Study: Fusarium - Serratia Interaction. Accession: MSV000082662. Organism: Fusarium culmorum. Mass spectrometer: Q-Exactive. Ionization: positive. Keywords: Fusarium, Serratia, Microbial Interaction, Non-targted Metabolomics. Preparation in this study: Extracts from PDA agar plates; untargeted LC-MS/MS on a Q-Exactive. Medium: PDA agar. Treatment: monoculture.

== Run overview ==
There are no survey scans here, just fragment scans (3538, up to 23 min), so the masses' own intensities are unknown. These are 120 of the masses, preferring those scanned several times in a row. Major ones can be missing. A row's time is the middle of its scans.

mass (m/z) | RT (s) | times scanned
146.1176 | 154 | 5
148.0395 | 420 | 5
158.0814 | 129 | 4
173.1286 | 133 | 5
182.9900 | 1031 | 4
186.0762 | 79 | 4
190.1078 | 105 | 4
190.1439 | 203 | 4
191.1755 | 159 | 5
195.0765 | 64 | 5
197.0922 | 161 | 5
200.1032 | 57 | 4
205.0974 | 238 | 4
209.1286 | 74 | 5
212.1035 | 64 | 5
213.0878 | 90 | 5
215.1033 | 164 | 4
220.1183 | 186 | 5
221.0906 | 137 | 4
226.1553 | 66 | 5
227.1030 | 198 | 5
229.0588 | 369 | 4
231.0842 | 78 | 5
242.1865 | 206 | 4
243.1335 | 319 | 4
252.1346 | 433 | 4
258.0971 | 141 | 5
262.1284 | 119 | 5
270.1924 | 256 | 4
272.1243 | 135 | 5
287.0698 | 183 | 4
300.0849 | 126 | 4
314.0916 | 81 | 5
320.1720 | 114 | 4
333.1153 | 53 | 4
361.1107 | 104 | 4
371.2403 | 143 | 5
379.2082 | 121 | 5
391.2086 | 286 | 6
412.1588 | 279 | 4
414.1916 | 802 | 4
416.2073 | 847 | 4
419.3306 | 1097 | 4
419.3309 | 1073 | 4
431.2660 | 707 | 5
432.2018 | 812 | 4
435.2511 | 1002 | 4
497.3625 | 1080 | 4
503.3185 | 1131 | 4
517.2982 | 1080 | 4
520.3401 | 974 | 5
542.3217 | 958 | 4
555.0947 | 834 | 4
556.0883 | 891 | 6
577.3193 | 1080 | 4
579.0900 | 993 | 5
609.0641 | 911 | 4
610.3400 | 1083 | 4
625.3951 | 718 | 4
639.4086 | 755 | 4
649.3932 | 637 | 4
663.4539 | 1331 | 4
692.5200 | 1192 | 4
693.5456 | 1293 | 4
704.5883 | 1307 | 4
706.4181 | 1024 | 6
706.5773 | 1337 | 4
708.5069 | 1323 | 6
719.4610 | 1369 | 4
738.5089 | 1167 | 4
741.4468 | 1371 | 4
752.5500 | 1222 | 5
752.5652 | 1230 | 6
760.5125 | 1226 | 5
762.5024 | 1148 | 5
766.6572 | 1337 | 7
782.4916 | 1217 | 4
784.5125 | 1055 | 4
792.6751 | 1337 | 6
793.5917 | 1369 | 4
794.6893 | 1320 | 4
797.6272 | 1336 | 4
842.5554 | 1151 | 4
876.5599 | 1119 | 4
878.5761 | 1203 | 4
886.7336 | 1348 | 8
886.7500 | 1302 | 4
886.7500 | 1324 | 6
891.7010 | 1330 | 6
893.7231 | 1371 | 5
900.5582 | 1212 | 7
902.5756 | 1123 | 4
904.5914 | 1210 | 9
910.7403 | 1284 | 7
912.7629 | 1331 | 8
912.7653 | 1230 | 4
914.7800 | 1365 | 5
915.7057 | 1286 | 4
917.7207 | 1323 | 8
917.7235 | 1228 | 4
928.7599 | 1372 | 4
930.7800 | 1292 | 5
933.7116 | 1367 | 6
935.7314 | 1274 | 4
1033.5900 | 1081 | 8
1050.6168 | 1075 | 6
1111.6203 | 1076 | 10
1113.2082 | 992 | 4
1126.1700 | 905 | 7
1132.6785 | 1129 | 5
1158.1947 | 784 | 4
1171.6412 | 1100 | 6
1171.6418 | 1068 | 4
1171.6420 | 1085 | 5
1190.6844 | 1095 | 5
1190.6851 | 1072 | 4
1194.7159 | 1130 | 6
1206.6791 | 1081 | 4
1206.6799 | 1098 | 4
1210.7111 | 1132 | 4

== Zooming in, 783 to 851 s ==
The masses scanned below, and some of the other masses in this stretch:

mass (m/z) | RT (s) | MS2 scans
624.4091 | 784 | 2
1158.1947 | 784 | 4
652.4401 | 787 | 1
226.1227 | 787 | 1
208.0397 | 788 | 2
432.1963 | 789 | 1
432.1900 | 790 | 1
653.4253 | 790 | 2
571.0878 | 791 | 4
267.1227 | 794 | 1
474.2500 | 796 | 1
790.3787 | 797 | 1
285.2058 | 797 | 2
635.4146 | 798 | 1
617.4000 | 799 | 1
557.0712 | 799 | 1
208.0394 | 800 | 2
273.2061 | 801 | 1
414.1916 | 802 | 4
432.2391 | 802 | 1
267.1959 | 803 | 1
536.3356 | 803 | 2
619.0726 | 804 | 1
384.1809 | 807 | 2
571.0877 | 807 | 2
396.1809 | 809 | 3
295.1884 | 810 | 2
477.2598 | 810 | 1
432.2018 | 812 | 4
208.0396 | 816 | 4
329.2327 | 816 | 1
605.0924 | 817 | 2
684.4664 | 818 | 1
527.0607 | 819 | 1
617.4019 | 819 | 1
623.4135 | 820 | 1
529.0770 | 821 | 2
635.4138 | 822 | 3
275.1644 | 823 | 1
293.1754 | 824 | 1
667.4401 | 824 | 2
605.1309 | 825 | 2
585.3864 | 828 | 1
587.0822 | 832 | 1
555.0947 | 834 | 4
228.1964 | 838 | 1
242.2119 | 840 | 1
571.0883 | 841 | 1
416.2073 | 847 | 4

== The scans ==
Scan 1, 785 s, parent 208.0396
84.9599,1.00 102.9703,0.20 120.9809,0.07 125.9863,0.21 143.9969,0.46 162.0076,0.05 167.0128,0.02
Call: Probably not a sample metabolite as such: calcium adduct ion, CaC7H10N3O2+. Estimated probability 0.80.

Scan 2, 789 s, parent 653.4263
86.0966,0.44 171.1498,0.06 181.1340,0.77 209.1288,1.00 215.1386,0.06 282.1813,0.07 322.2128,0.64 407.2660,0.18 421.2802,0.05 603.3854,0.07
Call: Low-mass fragments fit 171.1498 C9H19N2O+, 86.0966 C5H12N+. Possible markers: 86.0966 (leucine or isoleucine immonium). Formula: undetermined. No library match.

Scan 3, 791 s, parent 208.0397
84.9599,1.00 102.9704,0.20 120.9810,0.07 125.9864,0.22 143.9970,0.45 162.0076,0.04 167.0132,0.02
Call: Probably not a sample metabolite as such: calcium adduct ion, CaC7H10N3O2+. Estimated probability 0.80.

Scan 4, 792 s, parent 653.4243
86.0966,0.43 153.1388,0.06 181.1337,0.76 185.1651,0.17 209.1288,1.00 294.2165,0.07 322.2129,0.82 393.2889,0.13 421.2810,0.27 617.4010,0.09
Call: Best ion formula, uncertain: C32H57N6O8+. Another ion of the same compound would help confirm this. Estimated probability 0.60.
Peak assignments:
- 617.4010: C32H53N6O6+ (loss of 2 H2O)
- 393.2889: C23H39NO4+•
- 322.2129: C17H28N3O3+
- 209.1288: C11H17N2O2+
- 185.1651: C10H21N2O+
- 181.1337: C10H17N2O+
- 153.1388: C9H17N2+
- 86.0966: C5H12N+

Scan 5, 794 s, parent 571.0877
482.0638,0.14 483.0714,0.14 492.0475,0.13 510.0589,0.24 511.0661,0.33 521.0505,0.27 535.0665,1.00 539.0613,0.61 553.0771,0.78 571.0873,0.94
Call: Likely formula C30H18O12 ([M+H]+, ion C30H19O12+). Estimated probability 0.98.
Peak assignments:
- 571.0873: precursor
- 553.0771: C30H17O11+ (loss of H2O)
- 539.0613: C29H15O11+ (loss of CH4O)
- 511.0661: C28H15O10+ (loss of C2H4O2)
- 483.0714: C27H15O9+ (loss of C3H4O3)
- 482.0638: C27H14O9+•

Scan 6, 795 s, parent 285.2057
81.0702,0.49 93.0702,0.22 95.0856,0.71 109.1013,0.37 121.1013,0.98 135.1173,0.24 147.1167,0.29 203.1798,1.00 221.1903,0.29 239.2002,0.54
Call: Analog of FA 12:2;O2; mass difference +56.0626, +C4H8. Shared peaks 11, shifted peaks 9. Formula C16H28O4, [M+H]+. Treat the relationship as a lead only.
Peak assignments:
- 239.2002: C15H27O2+ (loss of CH2O2)
- 221.1903: C15H25O+ (loss of CH2O2 + H2O)
- 203.1798: C15H23+
- 147.1167: C11H15+
- 135.1173: C10H15+
- 121.1013: C9H13+
- 109.1013: C8H13+
- 95.0856: C7H11+
- 93.0702: C7H9+
- 81.0702: C6H9+

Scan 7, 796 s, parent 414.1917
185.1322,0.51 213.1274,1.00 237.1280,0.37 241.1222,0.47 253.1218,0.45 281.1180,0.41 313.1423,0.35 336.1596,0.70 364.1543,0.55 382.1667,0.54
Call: The ion is C23H28NO6+. Estimated probability 1.00.
Peak assignments:
- 382.1667: C22H24NO5+ (loss of CH4O)
- 364.1543: C22H22NO4+
- 336.1596: C21H22NO3+ (loss of C2H6O3)
- 313.1423: C19H21O4+
- 281.1180: C18H17O3+
- 253.1218: C17H17O2+
- 241.1222: C16H17O2+
- 237.1280: C17H17O+
- 213.1274: C15H17O+
- 185.1322: C14H17+

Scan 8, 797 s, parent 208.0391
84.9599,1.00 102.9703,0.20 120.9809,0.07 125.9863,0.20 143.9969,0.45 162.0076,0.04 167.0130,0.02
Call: Probably not a sample metabolite as such: calcium adduct ion, CaC7H10N3O2+. Estimated probability 0.80.

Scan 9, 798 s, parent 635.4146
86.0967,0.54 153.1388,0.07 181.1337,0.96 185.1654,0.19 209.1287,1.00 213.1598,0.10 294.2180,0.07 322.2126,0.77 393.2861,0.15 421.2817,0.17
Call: Likely formula C32H54N6O7 ([M+H]+, ion C32H55N6O7+). Estimated probability 0.87.
Peak assignments:
- 421.2817: C22H37N4O4+
- 322.2126: C17H28N3O3+
- 294.2180: C16H28N3O2+
- 213.1598: C11H21N2O2+
- 209.1287: C11H17N2O2+
- 185.1654: C10H21N2O+
- 181.1337: C10H17N2O+
- 153.1388: C9H17N2+
- 86.0967: C5H12N+

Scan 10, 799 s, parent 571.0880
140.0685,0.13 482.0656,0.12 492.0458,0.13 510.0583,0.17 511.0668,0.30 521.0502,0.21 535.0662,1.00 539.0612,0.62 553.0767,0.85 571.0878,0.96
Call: Likely formula C30H18O12 ([M+H]+, ion C30H19O12+). Estimated probability 0.98.
Peak assignments:
- 571.0878: precursor
- 553.0767: C30H17O11+ (loss of H2O)
- 539.0612: C29H15O11+ (loss of CH4O)
- 511.0668: C28H15O10+ (loss of C2H4O2)
- 482.0656: C27H14O9+•

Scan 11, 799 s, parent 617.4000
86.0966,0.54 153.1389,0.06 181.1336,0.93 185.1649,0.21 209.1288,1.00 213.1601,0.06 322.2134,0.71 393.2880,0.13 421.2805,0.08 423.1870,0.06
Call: Best ion formula, uncertain: C32H53N6O6+. Estimated probability 0.51.
Peak assignments:
- 421.2805: C22H37N4O4+
- 322.2134: C17H28N3O3+
- 213.1601: C11H21N2O2+
- 209.1288: C11H17N2O2+
- 185.1649: C10H21N2O+
- 181.1336: C10H17N2O+
- 153.1389: C9H17N2+
- 86.0966: C5H12N+

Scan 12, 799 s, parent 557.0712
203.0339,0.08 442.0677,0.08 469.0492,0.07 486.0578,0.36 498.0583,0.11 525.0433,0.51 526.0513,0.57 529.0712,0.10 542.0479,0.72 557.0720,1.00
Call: Likely formula C29H16O12 ([M+H]+, ion C29H17O12+). Estimated probability 0.90.
Peak assignments:
- 557.0720: precursor
- 498.0583: C27H14O10+•
- 486.0578: C26H14O10+•
- 442.0677: C25H14O8+•
- 203.0339: C11H7O4+
Possible structures for C29H16O12 [M+H]+ (probability):
- Morakotin D, COc1cc(O)c2c(c1)C(=O)c1c(c(O)cc(O)c1-c1c(O)cc(O)c3c1C(=O)c1cc(O)cc(O)c1C3=O)C2=O, p=0.07
- COc1c2c(cc(O)c1-c1c(O)cc3c(c1O)C(=O)c1c(O)cc(O)cc1C3=O)C(=O)c1cc(O)cc(O)c1C2=O (in silico), p=0.06
- COc1cc(O)c2c(c1-c1c(O)cc(O)c3c1C(=O)c1cc(O)cc(O)c1C3=O)C(=O)c1cc(O)cc(O)c1C2=O (in silico), p=0.03
- other, p=0.84

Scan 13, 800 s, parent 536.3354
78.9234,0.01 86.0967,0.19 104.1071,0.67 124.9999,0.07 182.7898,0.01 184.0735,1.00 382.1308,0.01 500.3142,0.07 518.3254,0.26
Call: Tentatively the lipid LPC 18:2;O (C26H50NO8P, [M+H]+). Estimated probability 0.95.
Peak assignments:
- 518.3254: C26H49NO7P+ (loss of H2O)
- 500.3142: C26H47NO6P+ (loss of 2 H2O)
- 184.0735: C5H15NO4P+
- 124.9999: C2H6O4P+
- 104.1071: C5H14NO+
- 86.0967: C5H12N+

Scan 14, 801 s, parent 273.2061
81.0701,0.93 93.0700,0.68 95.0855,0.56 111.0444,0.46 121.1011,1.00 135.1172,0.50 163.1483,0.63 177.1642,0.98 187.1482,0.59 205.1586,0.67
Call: Candidate ion formulas, none certain: C15H29O4+, score 0.83. If right, neutral C15H28O4, [M+H]+. Assuming C15H29O4+: fragment formulas: 205.1586 C14H21O+, 187.1482 C14H19+, 177.1642 C13H21+, 163.1483 C12H19+, 135.1172 C10H15+, 121.1011 C9H13+, 111.0444 C6H7O2+, 95.0855 C7H11+, 93.0700 C7H9+, 81.0701 C6H9+. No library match. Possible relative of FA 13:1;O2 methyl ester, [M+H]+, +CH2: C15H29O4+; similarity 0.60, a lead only.

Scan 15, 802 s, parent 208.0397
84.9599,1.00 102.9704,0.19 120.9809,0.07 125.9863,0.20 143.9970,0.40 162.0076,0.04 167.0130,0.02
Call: Probably not a sample metabolite as such: calcium adduct ion, CaC7H10N3O2+. Estimated probability 0.80.

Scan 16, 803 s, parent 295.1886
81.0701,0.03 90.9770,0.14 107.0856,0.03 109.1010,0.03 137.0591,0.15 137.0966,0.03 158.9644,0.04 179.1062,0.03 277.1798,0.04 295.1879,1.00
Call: Low-mass fragments fit 109.1010 C8H13+, 107.0856 C8H11+, 81.0701 C6H9+. Formula: undetermined. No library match.

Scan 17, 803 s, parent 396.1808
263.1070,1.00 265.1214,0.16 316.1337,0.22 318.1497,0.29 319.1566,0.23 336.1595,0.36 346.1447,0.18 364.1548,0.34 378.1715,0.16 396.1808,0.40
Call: The ion is C23H26NO5+. Estimated probability 1.00.
Peak assignments:
- 396.1808: precursor
- 378.1715: C23H24NO4+ (loss of H2O)
- 364.1548: C22H22NO4+ (loss of CH4O)
- 346.1447: C22H20NO3+
- 336.1595: C21H22NO3+ (loss of C2H4O2)
- 319.1566: C21H21NO2+•
- 318.1497: C21H20NO2+ (loss of C2H6O3)
- 316.1337: C21H18NO2+
- 265.1214: C18H17O2+
- 263.1070: C18H15O2+

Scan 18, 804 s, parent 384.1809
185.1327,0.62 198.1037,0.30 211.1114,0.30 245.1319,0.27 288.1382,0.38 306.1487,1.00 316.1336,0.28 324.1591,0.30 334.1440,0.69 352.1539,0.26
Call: The ion is C22H26NO5+. Estimated probability 0.97.
Peak assignments:
- 352.1539: C21H22NO4+ (loss of CH4O)
- 334.1440: C21H20NO3+
- 324.1591: C20H22NO3+ (loss of C2H4O2)
- 316.1336: C21H18NO2+
- 306.1487: C20H20NO2+ (loss of C2H6O3)
- 288.1382: C20H18NO+
- 245.1319: C19H17+
- 211.1114: C15H15O+
- 198.1037: C14H14O+•
- 185.1327: C14H17+

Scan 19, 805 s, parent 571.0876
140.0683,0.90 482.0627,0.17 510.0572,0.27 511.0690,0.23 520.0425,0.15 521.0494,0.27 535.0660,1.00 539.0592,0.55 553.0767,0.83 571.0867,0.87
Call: Likely formula C30H18O12 ([M+H]+, ion C30H19O12+). Estimated probability 0.98.
Peak assignments:
- 571.0867: precursor
- 553.0767: C30H17O11+ (loss of H2O)
- 539.0592: C29H15O11+ (loss of CH4O)
- 511.0690: C28H15O10+ (loss of C2H4O2)
- 482.0627: C27H14O9+•

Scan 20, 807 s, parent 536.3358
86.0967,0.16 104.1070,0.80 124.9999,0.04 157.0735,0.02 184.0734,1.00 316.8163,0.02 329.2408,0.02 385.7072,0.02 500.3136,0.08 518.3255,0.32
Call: Tentatively the lipid LPC 18:2;O (C26H50NO8P, [M+H]+). Estimated probability 0.95.
Peak assignments:
- 518.3255: C26H49NO7P+ (loss of H2O)
- 500.3136: C26H47NO6P+ (loss of 2 H2O)
- 184.0734: C5H15NO4P+
- 124.9999: C2H6O4P+
- 104.1070: C5H14NO+
- 86.0967: C5H12N+

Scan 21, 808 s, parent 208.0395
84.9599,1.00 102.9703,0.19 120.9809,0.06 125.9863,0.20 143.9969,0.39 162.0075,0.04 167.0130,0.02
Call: Probably not a sample metabolite as such: calcium adduct ion, CaC7H10N3O2+. Estimated probability 0.80.

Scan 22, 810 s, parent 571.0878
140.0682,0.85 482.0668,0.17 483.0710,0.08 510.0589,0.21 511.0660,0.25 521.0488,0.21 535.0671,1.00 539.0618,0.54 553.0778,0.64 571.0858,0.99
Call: Likely formula C30H18O12 ([M+H]+, ion C30H19O12+). Estimated probability 0.98.
Peak assignments:
- 571.0858: precursor
- 553.0778: C30H17O11+ (loss of H2O)
- 539.0618: C29H15O11+ (loss of CH4O)
- 511.0660: C28H15O10+ (loss of C2H4O2)

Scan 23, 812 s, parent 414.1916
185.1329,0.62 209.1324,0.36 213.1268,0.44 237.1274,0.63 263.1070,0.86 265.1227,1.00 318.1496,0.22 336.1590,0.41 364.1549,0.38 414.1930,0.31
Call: The ion is C23H28NO6+. Estimated probability 1.00.
Peak assignments:
- 414.1930: precursor
- 364.1549: C22H22NO4+
- 336.1590: C21H22NO3+ (loss of C2H6O3)
- 318.1496: C21H20NO2+
- 265.1227: C18H17O2+
- 263.1070: C18H15O2+
- 237.1274: C17H17O+
- 213.1268: C15H17O+
- 209.1324: C16H17+
- 185.1329: C14H17+

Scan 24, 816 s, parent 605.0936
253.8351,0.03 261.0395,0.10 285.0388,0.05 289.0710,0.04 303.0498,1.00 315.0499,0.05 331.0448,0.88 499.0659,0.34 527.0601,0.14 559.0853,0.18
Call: The ion is C30H21O14+. Estimated probability 0.97.
Peak assignments:
- 559.0853: C29H19O12+ (loss of CH2O2)
- 527.0601: C28H15O11+ (loss of C2H6O3)
- 499.0659: C27H15O10+
- 331.0448: C16H11O8+
- 315.0499: C16H11O7+
- 303.0498: C15H11O7+
- 285.0388: C15H9O6+
- 261.0395: C13H9O6+

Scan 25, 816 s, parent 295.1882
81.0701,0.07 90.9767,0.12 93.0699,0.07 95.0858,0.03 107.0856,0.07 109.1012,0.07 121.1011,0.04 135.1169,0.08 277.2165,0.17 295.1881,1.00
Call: Best ion formula, uncertain: C15H28NaO4+. Estimated probability 0.58.
Peak assignments:
- 295.1881: precursor
- 135.1169: C10H15+
- 121.1011: C9H13+
- 109.1012: C8H13+
- 107.0856: C8H11+
- 95.0858: C7H11+
- 93.0699: C7H9+
- 81.0701: C6H9+

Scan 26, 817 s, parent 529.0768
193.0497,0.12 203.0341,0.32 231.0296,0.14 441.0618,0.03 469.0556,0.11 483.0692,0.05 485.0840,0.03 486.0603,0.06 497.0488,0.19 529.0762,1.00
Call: Precursor loses CH4O to 497.0488, CH2O2 to 483.0692, C2H4O2 to 469.0556. Candidate ion formulas, none certain: C28H17O11+, score 0.75; C26H18NaO11+, score 0.18. Assuming C28H17O11+: fragments: 483.0692 C27H15O9+, 441.0618 C25H13O8+, 231.0296 C12H7O5+, 203.0341 C11H7O4+. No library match.

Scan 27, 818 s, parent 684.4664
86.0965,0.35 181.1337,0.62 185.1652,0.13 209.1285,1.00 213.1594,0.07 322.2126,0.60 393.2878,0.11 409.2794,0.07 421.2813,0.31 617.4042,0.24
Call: Low-mass fragments fit 86.0965 C5H12N+. Possible markers: 86.0965 (leucine or isoleucine immonium). Formula: undetermined. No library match.

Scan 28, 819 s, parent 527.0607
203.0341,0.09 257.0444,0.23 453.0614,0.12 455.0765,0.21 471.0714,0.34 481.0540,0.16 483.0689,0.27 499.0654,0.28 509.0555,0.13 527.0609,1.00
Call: Precursor loses CO to 499.0654, CO2 to 483.0689, CH2O2 to 481.0540, C2H2O3 to 453.0614. Candidate ion formulas, none certain: C20H19N2O13S+, score 0.29. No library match.

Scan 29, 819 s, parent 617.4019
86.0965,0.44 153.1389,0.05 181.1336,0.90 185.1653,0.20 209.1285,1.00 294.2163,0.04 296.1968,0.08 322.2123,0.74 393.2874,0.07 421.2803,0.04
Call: Best ion formula, uncertain: C32H53N6O6+. Estimated probability 0.51.
Peak assignments:
- 393.2874: C21H37N4O3+
- 322.2123: C17H28N3O3+
- 296.1968: C15H26N3O3+
- 209.1285: C11H17N2O2+
- 185.1653: C10H21N2O+
- 181.1336: C10H17N2O+
- 153.1389: C9H17N2+
- 86.0965: C5H12N+

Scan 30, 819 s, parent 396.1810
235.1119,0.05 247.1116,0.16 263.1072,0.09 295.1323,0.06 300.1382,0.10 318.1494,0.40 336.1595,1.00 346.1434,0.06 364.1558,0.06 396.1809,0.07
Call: The ion is C23H26NO5+. Estimated probability 1.00.
Peak assignments:
- 396.1809: precursor
- 364.1558: C22H22NO4+ (loss of CH4O)
- 346.1434: C22H20NO3+
- 336.1595: C21H22NO3+ (loss of C2H4O2)
- 318.1494: C21H20NO2+ (loss of C2H6O3)
- 300.1382: C21H18NO+
- 295.1323: C19H19O3+
- 263.1072: C18H15O2+
- 247.1116: C18H15O+
- 235.1119: C17H15O+

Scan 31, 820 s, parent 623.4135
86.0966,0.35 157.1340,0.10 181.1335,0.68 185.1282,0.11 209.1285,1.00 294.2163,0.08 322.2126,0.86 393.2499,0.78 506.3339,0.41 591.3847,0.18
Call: Precursor loses CH4O to 591.3847. Low-mass fragments fit 157.1340 C8H17N2O+, 86.0966 C5H12N+. Possible markers: 86.0966 (leucine or isoleucine immonium). Candidate ion formulas, none certain: C31H55N6O7+, score 0.10. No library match.

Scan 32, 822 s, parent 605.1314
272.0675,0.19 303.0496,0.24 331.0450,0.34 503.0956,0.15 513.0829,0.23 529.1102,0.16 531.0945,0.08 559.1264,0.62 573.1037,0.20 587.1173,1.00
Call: Likely formula C31H24O13 ([M+H]+, ion C31H25O13+). Estimated probability 0.82. Likely class: Naphthopyrans.
Peak assignments:
- 587.1173: C31H23O12+ (loss of H2O)
- 573.1037: C30H21O12+ (loss of CH4O)
- 559.1264: C30H23O11+ (loss of CH2O2)
- 531.0945: C28H19O11+ (loss of C3H6O2)
- 513.0829: C28H17O10+ (loss of C3H8O3)
- 503.0956: C27H19O10+
- 331.0450: C16H11O8+
- 303.0496: C15H11O7+
- 272.0675: C15H12O5+•

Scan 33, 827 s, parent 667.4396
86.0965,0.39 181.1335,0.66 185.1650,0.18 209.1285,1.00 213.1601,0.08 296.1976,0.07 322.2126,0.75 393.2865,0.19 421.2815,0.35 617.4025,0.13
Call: Low-mass fragments fit 86.0965 C5H12N+. Possible markers: 86.0965 (leucine or isoleucine immonium). Formula: undetermined. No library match.

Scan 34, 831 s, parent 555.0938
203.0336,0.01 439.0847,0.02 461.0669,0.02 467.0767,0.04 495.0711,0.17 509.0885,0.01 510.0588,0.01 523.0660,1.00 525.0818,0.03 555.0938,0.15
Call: Precursor loses CH4O to 523.0660, C2H4O2 to 495.0711. Candidate ion formulas, none certain: C30H19O11+, score 0.66. Assuming C30H19O11+: fragment formulas: 523.0660 C29H15O10+, 495.0711 C28H15O9+, 467.0767 C27H15O8+. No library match.

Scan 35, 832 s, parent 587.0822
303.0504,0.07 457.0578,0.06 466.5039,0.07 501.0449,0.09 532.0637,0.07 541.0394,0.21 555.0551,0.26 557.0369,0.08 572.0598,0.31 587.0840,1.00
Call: Precursor loses CH4O to 555.0551, C2H6O to 541.0394. Candidate ion formulas, none certain: C30H19O13+, score 0.49. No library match.

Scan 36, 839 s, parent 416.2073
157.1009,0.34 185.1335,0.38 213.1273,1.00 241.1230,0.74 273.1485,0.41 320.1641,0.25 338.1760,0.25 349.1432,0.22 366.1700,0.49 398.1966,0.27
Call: The ion is C23H30NO6+. Estimated probability 1.00. Likely class: Prenol lipids.
Peak assignments:
- 398.1966: C23H28NO5+ (loss of H2O)
- 366.1700: C22H24NO4+
- 349.1432: C22H21O4+
- 338.1760: C21H24NO3+ (loss of C2H6O3)
- 320.1641: C21H22NO2+
- 273.1485: C17H21O3+
- 241.1230: C16H17O2+
- 213.1273: C15H17O+
- 185.1335: C14H17+
- 157.1009: C12H13+

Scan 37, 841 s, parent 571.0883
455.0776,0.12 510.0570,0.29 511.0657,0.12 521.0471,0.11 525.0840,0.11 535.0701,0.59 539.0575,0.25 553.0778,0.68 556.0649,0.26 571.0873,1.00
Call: The ion is C30H19O12+. Estimated probability 0.99.
Peak assignments:
- 571.0873: precursor
- 556.0649: C29H16O12+•
- 553.0778: C30H17O11+ (loss of H2O)
- 525.0840: C29H17O10+ (loss of CH2O2)
- 511.0657: C28H15O10+ (loss of C2H4O2)
- 455.0776: C26H15O8+

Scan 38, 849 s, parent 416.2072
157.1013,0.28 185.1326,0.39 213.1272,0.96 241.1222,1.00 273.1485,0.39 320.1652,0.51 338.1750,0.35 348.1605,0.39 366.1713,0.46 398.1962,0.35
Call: The ion is C23H30NO6+. Estimated probability 1.00.
Peak assignments:
- 398.1962: C23H28NO5+ (loss of H2O)
- 366.1713: C22H24NO4+
- 348.1605: C22H22NO3+
- 338.1750: C21H24NO3+ (loss of C2H6O3)
- 320.1652: C21H22NO2+
- 273.1485: C17H21O3+
- 241.1222: C16H17O2+
- 213.1272: C15H17O+
- 185.1326: C14H17+
- 157.1013: C12H13+

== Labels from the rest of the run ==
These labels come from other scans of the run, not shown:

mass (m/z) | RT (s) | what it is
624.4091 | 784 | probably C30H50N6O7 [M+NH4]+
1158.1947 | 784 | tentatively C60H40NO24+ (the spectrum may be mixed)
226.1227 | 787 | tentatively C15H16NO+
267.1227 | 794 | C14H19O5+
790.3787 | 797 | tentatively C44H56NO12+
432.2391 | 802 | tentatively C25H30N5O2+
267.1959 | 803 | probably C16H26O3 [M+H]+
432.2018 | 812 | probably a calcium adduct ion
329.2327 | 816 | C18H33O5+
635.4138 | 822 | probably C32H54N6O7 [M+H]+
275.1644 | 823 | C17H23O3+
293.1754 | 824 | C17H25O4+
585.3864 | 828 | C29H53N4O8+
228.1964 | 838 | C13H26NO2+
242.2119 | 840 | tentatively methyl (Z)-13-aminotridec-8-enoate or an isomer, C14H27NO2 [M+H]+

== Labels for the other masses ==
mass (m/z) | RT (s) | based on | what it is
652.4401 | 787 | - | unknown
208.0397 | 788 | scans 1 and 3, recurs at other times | probably a calcium adduct ion (perhaps background, or a peak's tail)
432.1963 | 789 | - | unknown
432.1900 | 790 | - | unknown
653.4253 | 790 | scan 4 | tentatively C32H57N6O8+
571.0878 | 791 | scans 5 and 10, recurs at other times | probably C30H18O12 [M+H]+ (perhaps background, or a peak's tail)
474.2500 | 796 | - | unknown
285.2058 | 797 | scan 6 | probably C16H28O4 [M+H]+
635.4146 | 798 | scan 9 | probably C32H54N6O7 [M+H]+
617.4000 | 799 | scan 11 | tentatively C32H53N6O6+
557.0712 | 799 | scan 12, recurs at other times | probably C29H16O12 [M+H]+ (perhaps background, or a peak's tail)
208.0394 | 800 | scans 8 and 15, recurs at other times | probably a calcium adduct ion (perhaps background, or a peak's tail)
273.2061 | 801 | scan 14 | unknown
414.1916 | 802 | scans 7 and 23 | C23H28NO6+
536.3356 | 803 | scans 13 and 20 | tentatively LPC 18:2;O, C26H50NO8P [M+H]+
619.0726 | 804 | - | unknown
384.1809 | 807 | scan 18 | C22H26NO5+
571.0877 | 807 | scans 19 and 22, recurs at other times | probably C30H18O12 [M+H]+ (perhaps background, or a peak's tail)
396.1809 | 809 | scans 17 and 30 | C23H26NO5+
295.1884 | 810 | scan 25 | tentatively C15H28NaO4+
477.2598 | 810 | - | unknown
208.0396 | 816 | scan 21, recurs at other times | probably a calcium adduct ion (perhaps background, or a peak's tail)
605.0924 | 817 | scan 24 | C30H21O14+
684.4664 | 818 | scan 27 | unknown
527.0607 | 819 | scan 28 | unknown
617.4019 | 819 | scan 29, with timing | probably [M+H-H2O]+ of the molecule that gives 635.4138 (C32H54N6O7)
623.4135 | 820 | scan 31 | unknown
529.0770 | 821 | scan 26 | unknown
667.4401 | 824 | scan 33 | unknown
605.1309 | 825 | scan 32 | probably C31H24O13 [M+H]+
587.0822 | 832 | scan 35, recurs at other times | unknown (perhaps background, or a peak's tail)
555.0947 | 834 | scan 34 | unknown
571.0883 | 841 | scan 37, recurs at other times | C30H19O12+ (perhaps background, or a peak's tail)
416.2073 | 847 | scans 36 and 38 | C23H30NO6+

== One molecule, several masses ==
- At 822 s, 2 masses probably come from one molecule, C32H54N6O7: 635.4138 [M+H]+ and 617.4019 [M+H-H2O]+.